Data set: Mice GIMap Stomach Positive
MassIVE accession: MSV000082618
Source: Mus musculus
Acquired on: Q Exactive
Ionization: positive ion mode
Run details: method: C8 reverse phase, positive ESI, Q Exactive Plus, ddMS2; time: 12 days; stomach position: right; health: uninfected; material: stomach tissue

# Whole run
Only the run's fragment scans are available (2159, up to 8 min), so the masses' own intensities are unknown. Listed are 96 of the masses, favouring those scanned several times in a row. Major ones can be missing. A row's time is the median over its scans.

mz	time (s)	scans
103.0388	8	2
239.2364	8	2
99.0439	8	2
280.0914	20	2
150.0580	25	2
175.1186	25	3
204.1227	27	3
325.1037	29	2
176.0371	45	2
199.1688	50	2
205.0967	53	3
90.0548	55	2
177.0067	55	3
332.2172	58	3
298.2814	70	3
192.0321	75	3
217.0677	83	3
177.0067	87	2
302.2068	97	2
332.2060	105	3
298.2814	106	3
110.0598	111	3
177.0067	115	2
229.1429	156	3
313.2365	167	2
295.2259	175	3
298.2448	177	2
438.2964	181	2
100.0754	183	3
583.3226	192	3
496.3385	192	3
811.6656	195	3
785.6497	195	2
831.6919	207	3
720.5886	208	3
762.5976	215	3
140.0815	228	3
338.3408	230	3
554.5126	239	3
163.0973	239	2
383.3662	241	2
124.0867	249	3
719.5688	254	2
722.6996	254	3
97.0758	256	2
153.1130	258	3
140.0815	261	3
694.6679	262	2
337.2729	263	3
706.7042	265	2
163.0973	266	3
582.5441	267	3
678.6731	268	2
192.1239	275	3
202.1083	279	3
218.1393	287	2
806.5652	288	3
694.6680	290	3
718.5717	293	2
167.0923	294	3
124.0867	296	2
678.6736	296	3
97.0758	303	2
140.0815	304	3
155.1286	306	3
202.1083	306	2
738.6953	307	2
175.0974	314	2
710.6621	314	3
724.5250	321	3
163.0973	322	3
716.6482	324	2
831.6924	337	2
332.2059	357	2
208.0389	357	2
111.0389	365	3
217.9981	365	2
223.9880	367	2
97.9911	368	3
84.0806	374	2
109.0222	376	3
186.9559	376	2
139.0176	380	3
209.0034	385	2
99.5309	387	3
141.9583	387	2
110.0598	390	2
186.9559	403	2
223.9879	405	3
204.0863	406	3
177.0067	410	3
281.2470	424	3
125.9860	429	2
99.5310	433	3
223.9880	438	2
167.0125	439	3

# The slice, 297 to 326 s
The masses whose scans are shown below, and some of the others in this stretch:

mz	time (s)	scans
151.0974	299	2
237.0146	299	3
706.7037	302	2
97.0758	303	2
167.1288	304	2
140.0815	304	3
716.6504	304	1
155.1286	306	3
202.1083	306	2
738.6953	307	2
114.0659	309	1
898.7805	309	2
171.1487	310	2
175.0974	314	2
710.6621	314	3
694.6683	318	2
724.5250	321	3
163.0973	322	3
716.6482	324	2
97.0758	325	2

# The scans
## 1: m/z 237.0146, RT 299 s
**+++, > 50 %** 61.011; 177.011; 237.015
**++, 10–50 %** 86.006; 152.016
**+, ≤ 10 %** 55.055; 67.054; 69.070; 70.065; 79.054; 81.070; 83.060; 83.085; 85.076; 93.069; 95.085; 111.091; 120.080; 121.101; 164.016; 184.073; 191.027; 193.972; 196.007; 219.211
Tentatively 2-(4,5-dihydro-1,3-thiazol-2-yl)-1,3-benzothiazol-6-ol, Oc1ccc2nc(C3=NCCS3)sc2c1 (C10H8N2OS2, [M+H]+). (p = 0.52).
Ranked candidates for C10H8N2OS2 [M+H]+:
- 2-(4,5-dihydro-1,3-thiazol-2-yl)-1,3-benzothiazol-6-ol, Oc1ccc2nc(C3=NCCS3)sc2c1, p=52%
- 2-(4,5-dihydro-1,3-thiazol-2-yl)-1,2-benzothiazol-3-one, O=c1c2ccccc2sn1C1=NCCS1, p=4%
- 2-(4,5-dihydro-1,3-thiazol-2-yl)-1,3-benzothiazol-4-ol, Oc1cccc2sc(C3=NCCS3)nc12, p=4%
- something else, p=40%
Peak formulas, by exact mass:
- 61.011 C2H5S+
- 86.006 C3H4NS+
- 152.016 C7H6NOS+ loss of C3H3NS
- 177.011 C8H5N2OS+ loss of C2H4S
- 191.027 C9H7N2OS+ loss of CH2S
- 237.015 C10H9N2OS2+ precursor

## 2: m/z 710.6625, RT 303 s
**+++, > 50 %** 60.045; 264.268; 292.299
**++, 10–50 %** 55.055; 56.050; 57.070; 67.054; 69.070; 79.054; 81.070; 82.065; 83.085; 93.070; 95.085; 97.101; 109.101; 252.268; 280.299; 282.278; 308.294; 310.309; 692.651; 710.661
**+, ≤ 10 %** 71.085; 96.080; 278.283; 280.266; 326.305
Best ion formula, uncertain: C44H88NO5+. (p = 0.71).
Peak formulas, by exact mass:
- 55.055 C4H7+
- 56.050 C3H6N+
- 57.070 C4H9+
- 60.045 C2H6NO+
- 67.054 C5H7+
- 69.070 C5H9+
- 71.085 C5H11+
- 79.054 C6H7+
- 81.070 C6H9+
- 82.065 C5H8N+
- 83.085 C6H11+
- 93.070 C7H9+
- 95.085 C7H11+
- 96.080 C6H10N+
- 97.101 C7H13+
- 109.101 C8H13+
- 252.268 C17H34N+
- 264.268 C18H34N+
- 278.283 C19H36N+
- 280.299 C19H38N+
- 282.278 C18H36NO+
- 292.299 C20H38N+
- 308.294 C20H38NO+
- 310.309 C20H40NO+
- 326.305 C20H40NO2+
- 710.661 C44H88NO5+ precursor

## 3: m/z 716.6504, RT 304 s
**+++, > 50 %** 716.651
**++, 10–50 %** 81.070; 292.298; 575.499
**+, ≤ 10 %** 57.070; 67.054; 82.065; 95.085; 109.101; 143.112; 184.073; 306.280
Probably Cer 44:1;O3, C44H87NO4, as [M+Na]+. Another ion of the same compound would help confirm this. (p = 0.85).
Peak formulas, by exact mass:
- 57.070 C4H9+
- 67.054 C5H7+
- 81.070 C6H9+
- 82.065 C5H8N+
- 95.085 C7H11+
- 109.101 C8H13+
- 292.298 C20H38N+
- 306.280 C20H36NO+
- 575.499 C35H68NaO4+
- 716.651 C44H87NNaO4+ precursor

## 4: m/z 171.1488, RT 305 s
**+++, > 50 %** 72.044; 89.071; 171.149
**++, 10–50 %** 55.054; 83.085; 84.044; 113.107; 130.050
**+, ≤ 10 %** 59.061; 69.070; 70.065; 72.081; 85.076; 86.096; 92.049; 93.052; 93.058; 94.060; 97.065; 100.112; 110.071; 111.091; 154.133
Likely formula C9H18N2O ([M+H]+, ion C9H19N2O+). (p = 0.87).
Ranked candidates for C9H18N2O [M+H]+:
- 3-Cyclohexyl-1,1-dimethylurea, CN(C)C(=O)NC1CCCCC1, p=27%
- something else, p=73%
Peak formulas, by exact mass:
- 55.054 C4H7+
- 72.044 C3H6NO+ loss of C6H13N
- 72.081 C4H10N+ loss of C5H9NO
- 83.085 C6H11+ loss of C3H8N2O
- 84.044 C4H6NO+ loss of C5H13N
- 89.071 C3H9N2O+ loss of C6H10
- 113.107 C6H13N2+ loss of C3H6O
- 171.149 C9H19N2O+ precursor

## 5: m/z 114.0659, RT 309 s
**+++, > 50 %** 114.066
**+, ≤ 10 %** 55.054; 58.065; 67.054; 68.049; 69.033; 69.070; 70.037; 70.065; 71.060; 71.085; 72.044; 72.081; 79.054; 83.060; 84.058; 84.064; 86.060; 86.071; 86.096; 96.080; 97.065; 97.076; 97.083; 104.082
The ion is C4H8N3O+.

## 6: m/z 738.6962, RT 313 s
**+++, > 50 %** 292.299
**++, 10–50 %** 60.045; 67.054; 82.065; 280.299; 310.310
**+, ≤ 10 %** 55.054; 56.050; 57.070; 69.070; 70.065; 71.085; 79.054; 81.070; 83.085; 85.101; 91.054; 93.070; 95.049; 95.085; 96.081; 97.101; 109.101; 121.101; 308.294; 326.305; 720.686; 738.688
Best ion formula, uncertain: C46H92NO5+. (p = 0.71).
Peak formulas, by exact mass:
- 55.054 C4H7+
- 56.050 C3H6N+
- 57.070 C4H9+
- 60.045 C2H6NO+
- 67.054 C5H7+
- 69.070 C5H9+
- 79.054 C6H7+
- 81.070 C6H9+
- 82.065 C5H8N+
- 83.085 C6H11+
- 93.070 C7H9+
- 95.085 C7H11+
- 280.299 C19H38N+
- 292.299 C20H38N+
- 308.294 C20H38NO+
- 310.310 C20H40NO+
- 720.686 C46H90NO4+ loss of H2O
- 738.688 C46H92NO5+ precursor

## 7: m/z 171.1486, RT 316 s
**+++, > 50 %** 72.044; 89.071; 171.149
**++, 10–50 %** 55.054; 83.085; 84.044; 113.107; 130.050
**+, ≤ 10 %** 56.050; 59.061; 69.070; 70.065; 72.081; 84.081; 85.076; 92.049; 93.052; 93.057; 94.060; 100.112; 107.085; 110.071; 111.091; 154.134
Likely formula C9H18N2O ([M+H]+, ion C9H19N2O+). (p = 0.87).
Ranked candidates for C9H18N2O [M+H]+:
- 3-Cyclohexyl-1,1-dimethylurea, CN(C)C(=O)NC1CCCCC1, p=27%
- something else, p=73%
Peak formulas, by exact mass:
- 55.054 C4H7+
- 72.044 C3H6NO+ loss of C6H13N
- 72.081 C4H10N+ loss of C5H9NO
- 83.085 C6H11+ loss of C3H8N2O
- 84.044 C4H6NO+ loss of C5H13N
- 89.071 C3H9N2O+ loss of C6H10
- 100.112 C6H14N+ loss of C3H5NO
- 111.091 C6H11N2+ loss of C3H8O
- 113.107 C6H13N2+ loss of C3H6O
- 171.149 C9H19N2O+ precursor

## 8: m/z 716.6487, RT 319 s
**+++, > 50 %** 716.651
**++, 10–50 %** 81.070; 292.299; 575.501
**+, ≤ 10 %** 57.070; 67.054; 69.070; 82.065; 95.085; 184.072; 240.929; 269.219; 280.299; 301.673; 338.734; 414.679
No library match. Formula: undetermined. Low-mass fragments fit 95.085 C7H11+, 82.065 C5H8N+, 81.070 C6H9+, 69.070 C5H9+, 67.054 C5H7+, 57.070 C4H9+.

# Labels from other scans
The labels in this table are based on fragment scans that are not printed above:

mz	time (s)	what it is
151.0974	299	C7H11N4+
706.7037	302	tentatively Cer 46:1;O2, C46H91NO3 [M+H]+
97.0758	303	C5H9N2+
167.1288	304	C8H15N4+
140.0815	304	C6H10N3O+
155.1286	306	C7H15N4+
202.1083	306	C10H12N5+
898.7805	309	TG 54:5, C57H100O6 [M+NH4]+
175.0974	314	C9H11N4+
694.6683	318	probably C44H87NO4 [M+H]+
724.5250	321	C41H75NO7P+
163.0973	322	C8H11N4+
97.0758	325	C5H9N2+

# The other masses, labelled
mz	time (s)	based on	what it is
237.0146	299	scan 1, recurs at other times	tentatively 2-(4,5-dihydro-1,3-thiazol-2-yl)-1,3-benzothiazol-6-ol, C10H8N2OS2 [M+H]+ (perhaps background, or a peak's tail)
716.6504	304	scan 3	likely Cer 44:1;O3, C44H87NO4 [M+Na]+
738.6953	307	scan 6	tentatively C46H92NO5+
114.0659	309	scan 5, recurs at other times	probably C4H8N3O+ (perhaps background, or a peak's tail)
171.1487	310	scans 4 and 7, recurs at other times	probably C9H18N2O [M+H]+ (perhaps background, or a peak's tail)
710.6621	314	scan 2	tentatively C44H88NO5+
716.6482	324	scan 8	unassigned